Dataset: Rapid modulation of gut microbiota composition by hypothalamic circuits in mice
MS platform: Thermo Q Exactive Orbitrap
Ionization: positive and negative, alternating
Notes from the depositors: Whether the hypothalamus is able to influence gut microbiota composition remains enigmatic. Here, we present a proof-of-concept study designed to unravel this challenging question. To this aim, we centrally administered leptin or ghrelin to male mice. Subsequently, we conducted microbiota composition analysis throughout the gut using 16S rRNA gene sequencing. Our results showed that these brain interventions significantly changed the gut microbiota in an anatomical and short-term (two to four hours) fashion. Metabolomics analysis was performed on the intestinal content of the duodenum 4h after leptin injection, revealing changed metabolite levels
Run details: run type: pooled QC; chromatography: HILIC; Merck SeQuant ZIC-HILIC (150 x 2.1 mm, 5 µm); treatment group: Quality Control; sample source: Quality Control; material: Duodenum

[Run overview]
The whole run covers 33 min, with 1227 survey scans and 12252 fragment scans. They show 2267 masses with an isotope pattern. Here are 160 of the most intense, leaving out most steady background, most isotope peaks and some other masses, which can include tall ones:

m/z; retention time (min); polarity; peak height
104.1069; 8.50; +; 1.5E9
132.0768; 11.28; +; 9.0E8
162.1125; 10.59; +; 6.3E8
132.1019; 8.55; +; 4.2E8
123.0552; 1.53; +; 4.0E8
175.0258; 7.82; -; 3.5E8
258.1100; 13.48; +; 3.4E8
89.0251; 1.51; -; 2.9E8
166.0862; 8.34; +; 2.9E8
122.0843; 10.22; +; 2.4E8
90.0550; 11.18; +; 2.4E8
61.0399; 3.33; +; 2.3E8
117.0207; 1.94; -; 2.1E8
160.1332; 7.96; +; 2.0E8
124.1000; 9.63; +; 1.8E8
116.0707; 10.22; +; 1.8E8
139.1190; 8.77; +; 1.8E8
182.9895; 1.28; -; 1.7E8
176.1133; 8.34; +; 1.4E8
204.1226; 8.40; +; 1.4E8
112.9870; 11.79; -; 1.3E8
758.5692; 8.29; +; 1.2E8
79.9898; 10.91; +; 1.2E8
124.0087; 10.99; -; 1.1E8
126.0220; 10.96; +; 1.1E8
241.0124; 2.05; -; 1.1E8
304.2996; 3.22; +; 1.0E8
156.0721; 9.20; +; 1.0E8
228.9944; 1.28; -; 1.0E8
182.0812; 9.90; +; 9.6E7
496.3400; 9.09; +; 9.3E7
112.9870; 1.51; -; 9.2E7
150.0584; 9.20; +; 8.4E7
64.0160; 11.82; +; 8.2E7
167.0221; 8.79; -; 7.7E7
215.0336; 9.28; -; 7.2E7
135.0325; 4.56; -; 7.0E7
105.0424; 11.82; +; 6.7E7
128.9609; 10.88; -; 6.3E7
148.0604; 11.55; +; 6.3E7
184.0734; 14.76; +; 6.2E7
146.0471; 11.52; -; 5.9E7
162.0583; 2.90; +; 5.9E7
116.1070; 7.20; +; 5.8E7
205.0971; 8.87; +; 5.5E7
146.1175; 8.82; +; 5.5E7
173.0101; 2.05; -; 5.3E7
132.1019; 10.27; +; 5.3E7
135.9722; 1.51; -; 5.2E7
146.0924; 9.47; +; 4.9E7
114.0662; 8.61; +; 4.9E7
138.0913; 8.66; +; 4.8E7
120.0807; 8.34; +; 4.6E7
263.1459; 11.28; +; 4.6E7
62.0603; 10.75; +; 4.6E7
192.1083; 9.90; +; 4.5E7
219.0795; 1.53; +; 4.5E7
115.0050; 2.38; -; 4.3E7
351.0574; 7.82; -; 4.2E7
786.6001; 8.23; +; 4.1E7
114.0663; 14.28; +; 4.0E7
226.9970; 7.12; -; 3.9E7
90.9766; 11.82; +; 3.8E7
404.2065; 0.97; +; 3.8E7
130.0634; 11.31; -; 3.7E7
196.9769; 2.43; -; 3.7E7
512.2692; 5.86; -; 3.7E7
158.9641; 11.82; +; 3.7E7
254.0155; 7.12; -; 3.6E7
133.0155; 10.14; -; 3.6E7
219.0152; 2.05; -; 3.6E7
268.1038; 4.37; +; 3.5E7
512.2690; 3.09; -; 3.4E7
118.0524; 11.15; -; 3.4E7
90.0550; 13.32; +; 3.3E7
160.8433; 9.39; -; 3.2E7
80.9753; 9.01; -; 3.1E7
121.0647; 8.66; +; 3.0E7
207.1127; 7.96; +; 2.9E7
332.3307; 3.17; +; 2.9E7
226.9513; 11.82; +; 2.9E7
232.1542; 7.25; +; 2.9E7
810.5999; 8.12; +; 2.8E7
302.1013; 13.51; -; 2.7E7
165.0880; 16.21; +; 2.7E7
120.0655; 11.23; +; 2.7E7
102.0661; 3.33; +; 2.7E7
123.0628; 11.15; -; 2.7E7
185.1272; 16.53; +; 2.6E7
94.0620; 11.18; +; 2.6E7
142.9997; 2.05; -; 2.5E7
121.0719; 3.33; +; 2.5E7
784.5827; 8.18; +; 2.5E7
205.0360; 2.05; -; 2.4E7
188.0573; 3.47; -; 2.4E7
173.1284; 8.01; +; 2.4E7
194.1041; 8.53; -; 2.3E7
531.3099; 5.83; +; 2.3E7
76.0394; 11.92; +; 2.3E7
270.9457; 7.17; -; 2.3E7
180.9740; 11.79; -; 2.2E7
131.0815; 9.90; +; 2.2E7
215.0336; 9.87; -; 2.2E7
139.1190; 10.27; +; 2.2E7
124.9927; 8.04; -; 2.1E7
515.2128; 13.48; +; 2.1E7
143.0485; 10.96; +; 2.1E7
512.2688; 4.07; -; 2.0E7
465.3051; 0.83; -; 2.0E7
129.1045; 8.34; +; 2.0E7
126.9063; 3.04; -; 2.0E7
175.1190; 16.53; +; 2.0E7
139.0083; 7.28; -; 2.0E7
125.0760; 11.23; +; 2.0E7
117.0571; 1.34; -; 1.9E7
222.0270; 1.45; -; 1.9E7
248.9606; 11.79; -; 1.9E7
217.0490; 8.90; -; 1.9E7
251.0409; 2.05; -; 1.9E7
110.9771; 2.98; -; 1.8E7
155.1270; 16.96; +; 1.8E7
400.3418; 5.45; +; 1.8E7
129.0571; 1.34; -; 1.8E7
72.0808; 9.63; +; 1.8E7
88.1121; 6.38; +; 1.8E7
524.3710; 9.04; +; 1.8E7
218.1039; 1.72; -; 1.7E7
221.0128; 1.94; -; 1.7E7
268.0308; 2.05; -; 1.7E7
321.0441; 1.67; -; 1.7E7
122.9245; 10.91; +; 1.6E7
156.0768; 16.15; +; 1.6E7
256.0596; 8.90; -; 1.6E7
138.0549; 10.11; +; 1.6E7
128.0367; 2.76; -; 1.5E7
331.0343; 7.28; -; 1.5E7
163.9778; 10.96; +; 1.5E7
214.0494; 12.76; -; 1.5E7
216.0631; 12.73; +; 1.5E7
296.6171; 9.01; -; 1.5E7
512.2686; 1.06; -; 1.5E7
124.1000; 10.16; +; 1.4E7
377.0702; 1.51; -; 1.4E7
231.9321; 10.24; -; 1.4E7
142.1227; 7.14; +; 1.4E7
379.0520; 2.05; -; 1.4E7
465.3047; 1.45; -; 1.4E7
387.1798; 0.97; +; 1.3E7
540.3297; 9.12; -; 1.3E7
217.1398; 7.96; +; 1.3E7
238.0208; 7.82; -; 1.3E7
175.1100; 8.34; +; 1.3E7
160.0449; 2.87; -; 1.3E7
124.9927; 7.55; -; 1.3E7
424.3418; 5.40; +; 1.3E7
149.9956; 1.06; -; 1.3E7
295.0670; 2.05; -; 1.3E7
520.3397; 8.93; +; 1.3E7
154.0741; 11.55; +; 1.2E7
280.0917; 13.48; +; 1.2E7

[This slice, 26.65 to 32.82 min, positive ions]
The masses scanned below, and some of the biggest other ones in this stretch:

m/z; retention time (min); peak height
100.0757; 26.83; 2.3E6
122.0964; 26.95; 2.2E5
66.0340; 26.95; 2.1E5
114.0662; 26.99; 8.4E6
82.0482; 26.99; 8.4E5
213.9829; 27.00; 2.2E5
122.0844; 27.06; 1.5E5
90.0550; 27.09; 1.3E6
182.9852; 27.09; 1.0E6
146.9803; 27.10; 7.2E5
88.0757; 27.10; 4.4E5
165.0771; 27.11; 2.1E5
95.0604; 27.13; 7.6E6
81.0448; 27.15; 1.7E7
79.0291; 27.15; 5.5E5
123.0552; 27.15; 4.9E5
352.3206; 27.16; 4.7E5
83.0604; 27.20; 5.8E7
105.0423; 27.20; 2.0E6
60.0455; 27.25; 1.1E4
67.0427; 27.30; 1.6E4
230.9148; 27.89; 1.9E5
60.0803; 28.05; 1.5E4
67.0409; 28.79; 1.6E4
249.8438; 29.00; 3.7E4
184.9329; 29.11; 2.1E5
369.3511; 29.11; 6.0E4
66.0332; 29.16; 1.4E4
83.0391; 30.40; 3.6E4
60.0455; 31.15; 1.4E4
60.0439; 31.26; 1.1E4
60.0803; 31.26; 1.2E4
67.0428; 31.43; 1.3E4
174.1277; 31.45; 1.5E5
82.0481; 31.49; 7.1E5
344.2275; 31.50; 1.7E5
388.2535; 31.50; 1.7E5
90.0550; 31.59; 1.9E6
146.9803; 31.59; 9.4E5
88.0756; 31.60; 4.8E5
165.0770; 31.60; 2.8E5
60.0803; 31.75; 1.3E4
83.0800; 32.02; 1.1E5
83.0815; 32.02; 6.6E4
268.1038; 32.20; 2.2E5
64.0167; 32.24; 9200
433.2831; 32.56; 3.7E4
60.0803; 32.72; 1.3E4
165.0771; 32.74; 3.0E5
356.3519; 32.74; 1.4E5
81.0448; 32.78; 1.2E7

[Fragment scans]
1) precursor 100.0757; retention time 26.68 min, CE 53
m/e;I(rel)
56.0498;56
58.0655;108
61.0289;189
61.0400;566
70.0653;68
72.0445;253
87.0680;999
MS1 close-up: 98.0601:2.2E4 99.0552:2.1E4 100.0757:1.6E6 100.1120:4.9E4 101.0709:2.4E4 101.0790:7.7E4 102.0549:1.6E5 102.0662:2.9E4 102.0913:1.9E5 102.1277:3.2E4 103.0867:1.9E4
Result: Composition C5H10NO+; not identified further. Estimated probability 0.90.
Annotated peaks: m/z 56.0498 C3H6N+ (C2H4O lost); m/z 58.0655 C3H8N+ (C2H2O lost); m/z 70.0653 C4H8N+ (CH2O lost); m/z 72.0445 C3H6NO+ (C2H4 lost)

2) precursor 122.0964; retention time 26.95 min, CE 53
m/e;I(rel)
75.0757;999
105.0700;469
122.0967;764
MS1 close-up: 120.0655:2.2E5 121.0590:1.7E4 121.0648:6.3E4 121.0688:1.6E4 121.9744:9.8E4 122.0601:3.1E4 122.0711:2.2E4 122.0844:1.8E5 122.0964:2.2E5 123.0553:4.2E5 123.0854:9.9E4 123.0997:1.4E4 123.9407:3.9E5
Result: Composition C8H12N+; not identified further. This scan alone may not settle the call. The spectrum may be mixed.

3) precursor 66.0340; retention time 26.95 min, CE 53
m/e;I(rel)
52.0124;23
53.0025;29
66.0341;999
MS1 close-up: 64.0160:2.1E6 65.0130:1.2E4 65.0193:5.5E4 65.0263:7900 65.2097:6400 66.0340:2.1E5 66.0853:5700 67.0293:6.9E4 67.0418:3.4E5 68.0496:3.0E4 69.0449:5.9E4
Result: Best ion formula, uncertain: C4H4N+. This ion alone may not settle the call.

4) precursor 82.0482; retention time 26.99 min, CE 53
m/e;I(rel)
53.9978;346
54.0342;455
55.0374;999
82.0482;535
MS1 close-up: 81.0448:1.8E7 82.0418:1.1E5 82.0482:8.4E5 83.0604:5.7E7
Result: Composition C4H5N2+; not identified further. What was isolated is the M+1 isotope of that ion.

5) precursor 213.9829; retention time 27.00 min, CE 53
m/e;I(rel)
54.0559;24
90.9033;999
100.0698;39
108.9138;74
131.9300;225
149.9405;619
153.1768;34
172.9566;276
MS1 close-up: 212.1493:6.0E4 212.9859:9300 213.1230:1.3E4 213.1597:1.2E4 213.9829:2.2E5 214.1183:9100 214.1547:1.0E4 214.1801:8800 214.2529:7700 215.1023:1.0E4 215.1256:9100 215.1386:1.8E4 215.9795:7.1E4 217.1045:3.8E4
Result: Reads as inorganic or metal-containing ion. Estimated probability 0.80.

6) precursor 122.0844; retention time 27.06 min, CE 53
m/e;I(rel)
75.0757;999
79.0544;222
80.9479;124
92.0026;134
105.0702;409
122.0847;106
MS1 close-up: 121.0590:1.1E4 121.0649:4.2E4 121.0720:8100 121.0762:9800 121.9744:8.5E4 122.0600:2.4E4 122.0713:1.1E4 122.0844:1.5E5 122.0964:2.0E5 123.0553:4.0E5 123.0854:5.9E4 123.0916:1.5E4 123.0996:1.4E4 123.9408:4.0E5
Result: Not annotated. The spectrum may be mixed.

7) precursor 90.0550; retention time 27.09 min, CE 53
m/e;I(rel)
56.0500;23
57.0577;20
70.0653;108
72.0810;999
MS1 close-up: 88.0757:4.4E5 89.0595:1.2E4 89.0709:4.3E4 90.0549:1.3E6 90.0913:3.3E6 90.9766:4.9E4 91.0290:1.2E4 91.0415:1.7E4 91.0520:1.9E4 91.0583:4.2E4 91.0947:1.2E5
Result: Composition C3H8NO2+; not identified further. Much of the strong signal is not assigned to this ion. The spectrum may be mixed.

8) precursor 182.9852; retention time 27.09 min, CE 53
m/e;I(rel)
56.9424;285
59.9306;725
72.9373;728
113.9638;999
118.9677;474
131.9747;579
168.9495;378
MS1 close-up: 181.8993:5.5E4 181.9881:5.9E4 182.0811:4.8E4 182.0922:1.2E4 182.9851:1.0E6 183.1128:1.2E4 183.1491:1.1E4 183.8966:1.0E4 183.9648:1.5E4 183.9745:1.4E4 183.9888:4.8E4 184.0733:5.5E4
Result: Reads as inorganic or metal-containing ion. Estimated probability 0.80.

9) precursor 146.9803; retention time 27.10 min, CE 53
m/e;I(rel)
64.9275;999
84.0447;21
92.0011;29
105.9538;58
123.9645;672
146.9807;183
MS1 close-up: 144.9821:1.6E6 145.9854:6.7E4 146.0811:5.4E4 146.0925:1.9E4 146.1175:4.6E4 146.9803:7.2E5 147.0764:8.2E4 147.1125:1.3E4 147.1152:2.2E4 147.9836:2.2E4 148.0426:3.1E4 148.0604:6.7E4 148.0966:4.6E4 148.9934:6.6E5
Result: Reads as inorganic or metal-containing ion. Estimated probability 0.80.

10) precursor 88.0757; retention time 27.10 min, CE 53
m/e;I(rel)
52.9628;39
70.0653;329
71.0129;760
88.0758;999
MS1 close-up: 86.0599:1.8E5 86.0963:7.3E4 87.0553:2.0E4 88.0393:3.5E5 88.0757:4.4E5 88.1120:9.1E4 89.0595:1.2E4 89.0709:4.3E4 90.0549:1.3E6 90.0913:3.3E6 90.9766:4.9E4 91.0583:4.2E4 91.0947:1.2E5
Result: Ion C4H10NO+, likely [M+H]+ of C4H9NO; structure open. The spectrum may be mixed.

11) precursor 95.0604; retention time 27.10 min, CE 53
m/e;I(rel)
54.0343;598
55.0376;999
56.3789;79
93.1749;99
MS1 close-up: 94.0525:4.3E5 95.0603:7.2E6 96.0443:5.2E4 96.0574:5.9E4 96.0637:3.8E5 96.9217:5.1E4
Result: Composition C5H7N2+; not identified further. Much of the strong signal is not assigned to this ion.

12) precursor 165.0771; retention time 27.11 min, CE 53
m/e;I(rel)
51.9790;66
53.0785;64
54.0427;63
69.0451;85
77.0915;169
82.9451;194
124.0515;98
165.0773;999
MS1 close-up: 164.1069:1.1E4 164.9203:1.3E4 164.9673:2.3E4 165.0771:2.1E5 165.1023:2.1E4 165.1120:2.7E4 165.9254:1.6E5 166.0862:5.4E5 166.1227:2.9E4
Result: Composition C7H9N4O+; not identified further. This scan alone may not settle the call.

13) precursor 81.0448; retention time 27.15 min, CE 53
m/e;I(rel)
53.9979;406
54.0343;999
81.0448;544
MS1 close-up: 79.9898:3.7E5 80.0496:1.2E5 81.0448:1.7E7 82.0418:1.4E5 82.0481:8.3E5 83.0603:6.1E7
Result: Ion C4H5N2+, likely [M+H]+ of C4H4N2; structure open. Estimated probability 0.88.
Annotated peaks: m/z 54.0343 C3H4N+ (HCN lost); m/z 81.0448 C4H5N2+ precursor
Ranked candidates for C4H4N2 [M+H]+: Pyrimidine, c1cncnc1 (0.29); Pyridazine, c1ccnnc1 (0.07); Pyrazine, c1cnccn1 (0.07); none of these (0.57)

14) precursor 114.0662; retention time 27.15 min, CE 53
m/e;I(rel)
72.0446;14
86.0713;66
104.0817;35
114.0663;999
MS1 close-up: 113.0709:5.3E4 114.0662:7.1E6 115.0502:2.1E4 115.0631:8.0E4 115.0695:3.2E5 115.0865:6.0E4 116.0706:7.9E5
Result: [M+H]+ of C4H7N3O, probably Creatinine, CN1CC(=O)NC1=N. Estimated probability 0.71.
Annotated peaks: m/z 72.0446 C3H6NO+ (CH2N2 lost); m/z 86.0713 C3H8N3+ (CO lost); m/z 114.0663 C4H8N3O+ precursor
Ranked candidates: Creatinine, CN1CC(=O)NC1=N as [M+H]+ (0.71); Creatine, CN(CC(=O)O)C(=N)N as [M+H-H2O]+ (0.05); none of these (0.24)

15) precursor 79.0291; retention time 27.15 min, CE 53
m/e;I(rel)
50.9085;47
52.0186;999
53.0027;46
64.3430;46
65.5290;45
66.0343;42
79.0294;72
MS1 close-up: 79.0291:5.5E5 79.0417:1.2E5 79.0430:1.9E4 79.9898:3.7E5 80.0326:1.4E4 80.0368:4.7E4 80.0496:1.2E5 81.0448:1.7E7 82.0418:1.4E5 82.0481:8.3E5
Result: Ion C4H3N2+, likely [M+H]+ of C4H2N2; structure open. Estimated probability 0.78.
Annotated peaks: m/z 52.0186 C3H2N+ (HCN lost); m/z 79.0294 C4H3N2+ precursor

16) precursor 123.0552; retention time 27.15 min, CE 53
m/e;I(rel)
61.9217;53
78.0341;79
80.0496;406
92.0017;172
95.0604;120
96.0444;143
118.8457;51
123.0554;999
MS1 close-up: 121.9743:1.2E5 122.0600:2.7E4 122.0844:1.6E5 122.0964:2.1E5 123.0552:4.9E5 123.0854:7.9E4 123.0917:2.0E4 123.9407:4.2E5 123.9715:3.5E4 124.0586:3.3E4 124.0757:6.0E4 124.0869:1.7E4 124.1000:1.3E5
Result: [M+H]+ of C6H6N2O; best candidate, uncertain: Nicotinamide, NC(=O)c1cccnc1. Estimated probability 0.59.
Annotated peaks: m/z 78.0341 C5H4N+ (CH3NO lost); m/z 80.0496 C5H6N+ (HNCO lost); m/z 95.0604 C5H7N2+ (CO lost); m/z 96.0444 C5H6NO+ (HCN lost); m/z 123.0554 C6H7N2O+ precursor
Ranked candidates for C6H6N2O [M+H]+: Nicotinamide, NC(=O)c1cccnc1 (0.59); none of these (0.41)

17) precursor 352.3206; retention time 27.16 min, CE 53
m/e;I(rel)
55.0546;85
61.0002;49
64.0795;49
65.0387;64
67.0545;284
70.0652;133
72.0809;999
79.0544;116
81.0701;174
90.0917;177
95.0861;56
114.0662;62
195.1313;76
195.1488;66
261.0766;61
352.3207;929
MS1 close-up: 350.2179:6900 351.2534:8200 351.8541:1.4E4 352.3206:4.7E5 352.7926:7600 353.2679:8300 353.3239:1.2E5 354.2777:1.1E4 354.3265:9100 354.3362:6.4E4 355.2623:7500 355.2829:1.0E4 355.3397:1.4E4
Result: [M+H]+ of C22H41NO2; a weak lead is 2-(dimethylamino)ethyl (9Z,12Z)-octadeca-9,12-dienoate, CCCCCC=CCC=CCCCCCCCC(=O)OCCN(C)C or something close to it. Estimated probability 0.55. Class: Fatty Acyls.
Annotated peaks: m/z 55.0546 C4H7+; m/z 65.0387 C5H5+; m/z 67.0545 C5H7+; m/z 70.0652 C4H8N+; m/z 72.0809 C4H10N+; m/z 79.0544 C6H7+; m/z 81.0701 C6H9+; m/z 90.0917 C4H12NO+; m/z 95.0861 C7H11+; m/z 352.3207 C22H42NO2+ precursor

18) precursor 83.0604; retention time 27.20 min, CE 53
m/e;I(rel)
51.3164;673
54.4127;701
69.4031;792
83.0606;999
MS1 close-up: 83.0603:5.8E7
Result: Composition C4H7N2+; not identified further. This scan alone may not settle the call. Much of the strong signal is not assigned to this ion.

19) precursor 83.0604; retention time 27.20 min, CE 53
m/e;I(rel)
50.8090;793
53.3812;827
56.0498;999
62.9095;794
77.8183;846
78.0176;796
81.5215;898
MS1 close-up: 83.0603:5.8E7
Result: Ion C4H7N2+, likely [M+H]+ of C4H6N2; structure open. Much of the strong signal is not assigned to this ion.

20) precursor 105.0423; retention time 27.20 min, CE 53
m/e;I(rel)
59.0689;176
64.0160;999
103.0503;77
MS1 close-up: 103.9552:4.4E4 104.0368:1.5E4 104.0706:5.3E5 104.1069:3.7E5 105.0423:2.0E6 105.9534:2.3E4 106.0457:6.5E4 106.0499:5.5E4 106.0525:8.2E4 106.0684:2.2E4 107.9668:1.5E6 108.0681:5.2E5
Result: Best ion formula, uncertain: C4H6N2Na+. Estimated probability 0.50.
Annotated peaks: m/z 64.0160 C2H3NNa+ (C2H3N lost)

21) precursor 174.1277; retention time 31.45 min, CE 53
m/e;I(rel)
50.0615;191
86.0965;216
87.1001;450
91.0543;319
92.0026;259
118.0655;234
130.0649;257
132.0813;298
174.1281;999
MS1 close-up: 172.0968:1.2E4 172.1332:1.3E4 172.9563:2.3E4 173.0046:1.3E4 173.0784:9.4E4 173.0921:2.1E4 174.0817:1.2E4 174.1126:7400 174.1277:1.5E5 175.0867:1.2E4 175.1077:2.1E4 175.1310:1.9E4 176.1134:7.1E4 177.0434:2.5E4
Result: Composition C12H16N+; not identified further. Estimated probability 0.95.
Annotated peaks: m/z 86.0965 C5H12N+ (C7H4 lost); m/z 91.0543 C7H7+ (C5H9N lost); m/z 118.0655 C8H8N+ (C4H8 lost); m/z 130.0649 C9H8N+ (C3H8 lost); m/z 132.0813 C9H10N+ (C3H6 lost); m/z 174.1281 C12H16N+ precursor

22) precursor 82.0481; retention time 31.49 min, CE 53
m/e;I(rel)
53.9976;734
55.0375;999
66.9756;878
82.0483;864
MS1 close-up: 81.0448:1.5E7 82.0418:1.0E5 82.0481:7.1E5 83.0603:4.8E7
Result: Composition C4H5N2+; not identified further. What was isolated is the M+1 isotope of that ion.

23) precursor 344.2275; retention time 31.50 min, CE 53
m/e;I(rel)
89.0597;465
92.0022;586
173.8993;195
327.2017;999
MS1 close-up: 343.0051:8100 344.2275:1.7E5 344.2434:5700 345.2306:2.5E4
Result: [M+NH4]+ of C14H30O8; best candidate, uncertain: heptaethylene glycol, OCCOCCOCCOCCOCCOCCOCCO. Estimated probability 0.63.
Annotated peaks: m/z 89.0597 C4H9O2+; m/z 327.2017 C14H31O8+ (NH3 lost)
Ranked candidates for C14H30O8 [M+NH4]+: heptaethylene glycol, OCCOCCOCCOCCOCCOCCOCCO (0.63); none of these (0.37)

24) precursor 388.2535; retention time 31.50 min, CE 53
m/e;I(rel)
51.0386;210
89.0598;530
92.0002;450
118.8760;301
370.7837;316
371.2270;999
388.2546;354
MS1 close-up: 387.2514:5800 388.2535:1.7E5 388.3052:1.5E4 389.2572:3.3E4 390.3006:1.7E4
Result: [M+NH4]+ of C16H34O9, probably Octaethylene glycol, OCCOCCOCCOCCOCCOCCOCCOCCO. This scan alone may not settle the call. Estimated probability 0.71.
Annotated peaks: m/z 89.0598 C4H9O2+ from *CCOCCO; m/z 371.2270 C16H35O9+ (NH3 lost); m/z 388.2546 C16H38NO9+ precursor
Ranked candidates for C16H34O9 [M+NH4]+: Octaethylene glycol, OCCOCCOCCOCCOCCOCCOCCOCCO (0.71); none of these (0.29)

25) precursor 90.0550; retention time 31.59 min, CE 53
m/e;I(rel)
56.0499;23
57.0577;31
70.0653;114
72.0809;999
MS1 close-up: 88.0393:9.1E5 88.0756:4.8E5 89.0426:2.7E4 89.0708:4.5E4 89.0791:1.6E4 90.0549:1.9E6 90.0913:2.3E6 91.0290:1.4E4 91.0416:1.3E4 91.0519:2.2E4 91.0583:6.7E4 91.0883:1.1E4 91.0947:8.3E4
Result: Composition C3H8NO2+; not identified further. Much of the strong signal is not assigned to this ion. The spectrum may be mixed.

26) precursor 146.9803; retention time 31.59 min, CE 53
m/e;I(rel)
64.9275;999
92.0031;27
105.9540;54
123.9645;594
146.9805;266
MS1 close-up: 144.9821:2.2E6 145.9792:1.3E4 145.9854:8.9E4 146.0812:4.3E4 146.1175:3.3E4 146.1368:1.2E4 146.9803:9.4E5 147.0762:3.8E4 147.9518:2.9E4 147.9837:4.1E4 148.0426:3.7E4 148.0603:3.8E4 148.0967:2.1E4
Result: Reads as inorganic or metal-containing ion. Estimated probability 0.80.

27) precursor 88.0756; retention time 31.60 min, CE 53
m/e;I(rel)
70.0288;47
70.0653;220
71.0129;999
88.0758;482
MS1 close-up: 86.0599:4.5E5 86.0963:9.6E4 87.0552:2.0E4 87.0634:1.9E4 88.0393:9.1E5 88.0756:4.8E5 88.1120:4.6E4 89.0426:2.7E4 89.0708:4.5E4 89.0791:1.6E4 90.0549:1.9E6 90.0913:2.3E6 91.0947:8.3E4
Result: Ion C4H10NO+, likely [M+H]+ of C4H9NO; structure open. Much of the strong signal is not assigned to this ion. The spectrum may be mixed.

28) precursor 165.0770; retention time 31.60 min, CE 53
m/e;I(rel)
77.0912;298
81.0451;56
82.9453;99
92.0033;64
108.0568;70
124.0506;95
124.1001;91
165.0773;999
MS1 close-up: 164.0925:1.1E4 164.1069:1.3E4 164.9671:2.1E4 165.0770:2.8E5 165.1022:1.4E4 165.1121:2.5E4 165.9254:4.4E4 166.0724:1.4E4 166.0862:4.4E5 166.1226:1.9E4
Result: Composition C7H9N4O+; not identified further. This scan alone may not settle the call.

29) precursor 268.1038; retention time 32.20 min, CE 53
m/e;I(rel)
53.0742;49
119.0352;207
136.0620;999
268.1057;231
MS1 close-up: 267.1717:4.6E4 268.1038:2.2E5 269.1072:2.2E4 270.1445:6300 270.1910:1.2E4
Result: Composition C10H14N5O4+; not identified further. Estimated probability 0.96.
Annotated peaks: m/z 119.0352 C5H3N4+ (C5H11NO4 lost); m/z 136.0620 C5H6N5+ (C5H8O4 lost); m/z 268.1057 C10H14N5O4+ precursor
Ranked candidates for C10H13N5O4 [M+H]+: 2-(hydroxymethyl)-5-(2-imino-1H-purin-9-yl)oxolane-3,4-diol, N=c1nc2c(c[nH]1)ncn2C1OC(CO)C(O)C1O (0.25); Adenosine, Nc1ncnc2c1ncn2C1OC(CO)C(O)C1O (0.10); Nc1nncc2c1ncn2C1OC(CO)C(O)C1O (0.03); none of these (0.62)

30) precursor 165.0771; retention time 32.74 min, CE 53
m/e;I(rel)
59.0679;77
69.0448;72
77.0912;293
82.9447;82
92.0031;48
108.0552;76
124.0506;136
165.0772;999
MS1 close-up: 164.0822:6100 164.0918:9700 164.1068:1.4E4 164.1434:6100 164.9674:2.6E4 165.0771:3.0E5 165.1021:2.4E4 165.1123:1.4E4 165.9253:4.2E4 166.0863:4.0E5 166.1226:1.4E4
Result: Composition C7H9N4O+; not identified further. This scan alone may not settle the call.

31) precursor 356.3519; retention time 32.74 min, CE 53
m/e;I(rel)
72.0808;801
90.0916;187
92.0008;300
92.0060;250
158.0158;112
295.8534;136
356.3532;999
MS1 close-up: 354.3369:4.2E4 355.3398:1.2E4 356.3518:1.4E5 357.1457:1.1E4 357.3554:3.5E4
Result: Ion C22H46NO2+, likely [M+H]+ of C22H45NO2; structure open. Estimated probability 0.75.
Annotated peaks: m/z 72.0808 C4H10N+; m/z 90.0916 C4H12NO+; m/z 356.3532 C22H46NO2+ precursor
Ranked candidates for C22H45NO2 [M+H]+: 2-(dimethylamino)ethyl octadecanoate, CCCCCCCCCCCCCCCCCC(=O)OCCN(C)C (0.10); 1-(dimethylamino)ethyl octadecanoate, CCCCCCCCCCCCCCCCCC(=O)OC(C)N(C)C (0.04); none of these (0.86)

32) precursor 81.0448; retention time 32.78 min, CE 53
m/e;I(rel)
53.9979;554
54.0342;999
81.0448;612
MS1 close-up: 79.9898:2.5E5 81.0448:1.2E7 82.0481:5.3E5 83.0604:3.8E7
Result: Ion C4H5N2+, likely [M+H]+ of C4H4N2; structure open. Estimated probability 0.88.
Annotated peaks: m/z 54.0342 C3H4N+ (HCN lost); m/z 81.0448 C4H5N2+ precursor
Ranked candidates for C4H4N2 [M+H]+: Pyrimidine, c1cncnc1 (0.29); Pyridazine, c1ccnnc1 (0.07); Pyrazine, c1cnccn1 (0.07); none of these (0.57)

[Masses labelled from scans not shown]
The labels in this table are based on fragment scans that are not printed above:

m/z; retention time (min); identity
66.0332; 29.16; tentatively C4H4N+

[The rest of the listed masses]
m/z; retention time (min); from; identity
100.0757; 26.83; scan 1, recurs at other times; C5H10NO+ (perhaps background, or a peak's tail)
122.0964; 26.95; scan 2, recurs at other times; probably C8H12N+ (the spectrum may be mixed) (perhaps background, or a peak's tail)
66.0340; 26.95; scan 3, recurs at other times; tentatively C4H4N+ (perhaps background, or a peak's tail)
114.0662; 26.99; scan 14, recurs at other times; likely Creatinine, C4H7N3O [M+H]+ (perhaps background, or a peak's tail)
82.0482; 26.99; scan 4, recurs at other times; perhaps an isotope peak of C4H5N2+ (perhaps background, or a peak's tail)
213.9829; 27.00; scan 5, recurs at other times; probably an inorganic or metal-containing ion (perhaps background, or a peak's tail)
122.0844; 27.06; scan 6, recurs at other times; unknown (perhaps background, or a peak's tail)
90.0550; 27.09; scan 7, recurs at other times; probably C3H8NO2+ (the spectrum may be mixed) (perhaps background, or a peak's tail)
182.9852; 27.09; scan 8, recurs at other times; probably an inorganic or metal-containing ion (perhaps background, or a peak's tail)
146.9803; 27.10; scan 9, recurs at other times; probably an inorganic or metal-containing ion (perhaps background, or a peak's tail)
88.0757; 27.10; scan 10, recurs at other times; probably C4H9NO [M+H]+ (the spectrum may be mixed) (perhaps background, or a peak's tail)
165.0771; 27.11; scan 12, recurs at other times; probably C7H9N4O+ (perhaps background, or a peak's tail)
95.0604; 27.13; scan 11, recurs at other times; probably C5H7N2+ (the spectrum may be mixed) (perhaps background, or a peak's tail)
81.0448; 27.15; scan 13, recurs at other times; probably C4H4N2 [M+H]+ (perhaps background, or a peak's tail)
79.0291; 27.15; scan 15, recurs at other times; probably C4H2N2 [M+H]+ (perhaps background, or a peak's tail)
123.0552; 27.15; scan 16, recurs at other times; tentatively Nicotinamide, C6H6N2O [M+H]+ (perhaps background, or a peak's tail)
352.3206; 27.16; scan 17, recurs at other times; tentatively 2-(dimethylamino)ethyl (9Z,12Z)-octadeca-9,12-dienoate or an isomer, C22H41NO2 [M+H]+ (perhaps background, or a peak's tail)
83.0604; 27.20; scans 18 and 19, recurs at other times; probably C4H6N2 [M+H]+ (the spectrum may be mixed) (perhaps background, or a peak's tail)
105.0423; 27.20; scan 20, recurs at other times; tentatively C4H6N2Na+ (perhaps background, or a peak's tail)
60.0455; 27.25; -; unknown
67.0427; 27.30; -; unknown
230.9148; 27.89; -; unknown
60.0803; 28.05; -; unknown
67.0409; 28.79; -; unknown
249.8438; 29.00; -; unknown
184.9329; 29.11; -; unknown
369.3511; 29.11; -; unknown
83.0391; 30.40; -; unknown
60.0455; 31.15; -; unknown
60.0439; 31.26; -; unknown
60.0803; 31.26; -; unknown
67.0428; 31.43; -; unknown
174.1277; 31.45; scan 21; C12H16N+
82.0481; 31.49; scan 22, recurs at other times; perhaps an isotope peak of C4H5N2+ (perhaps background, or a peak's tail)
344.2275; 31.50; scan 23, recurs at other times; tentatively heptaethylene glycol, C14H30O8 [M+NH4]+, usually a lab contaminant (perhaps background, or a peak's tail)
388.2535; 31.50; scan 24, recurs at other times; likely Octaethylene glycol, C16H34O9 [M+NH4]+, usually a lab contaminant (perhaps background, or a peak's tail)
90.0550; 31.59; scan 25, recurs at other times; probably C3H8NO2+ (the spectrum may be mixed) (perhaps background, or a peak's tail)
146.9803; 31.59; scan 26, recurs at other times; probably an inorganic or metal-containing ion (perhaps background, or a peak's tail)
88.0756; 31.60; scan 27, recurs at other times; probably C4H9NO [M+H]+ (the spectrum may be mixed) (perhaps background, or a peak's tail)
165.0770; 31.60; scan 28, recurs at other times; probably C7H9N4O+ (perhaps background, or a peak's tail)
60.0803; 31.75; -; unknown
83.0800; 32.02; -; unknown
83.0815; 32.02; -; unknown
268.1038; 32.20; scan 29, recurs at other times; C10H14N5O4+ (perhaps background, or a peak's tail)
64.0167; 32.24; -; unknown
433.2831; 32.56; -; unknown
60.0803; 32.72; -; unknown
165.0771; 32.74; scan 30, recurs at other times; probably C7H9N4O+ (perhaps background, or a peak's tail)
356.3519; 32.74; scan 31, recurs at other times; probably C22H45NO2 [M+H]+ (perhaps background, or a peak's tail)
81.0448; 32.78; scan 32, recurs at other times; probably C4H4N2 [M+H]+ (perhaps background, or a peak's tail)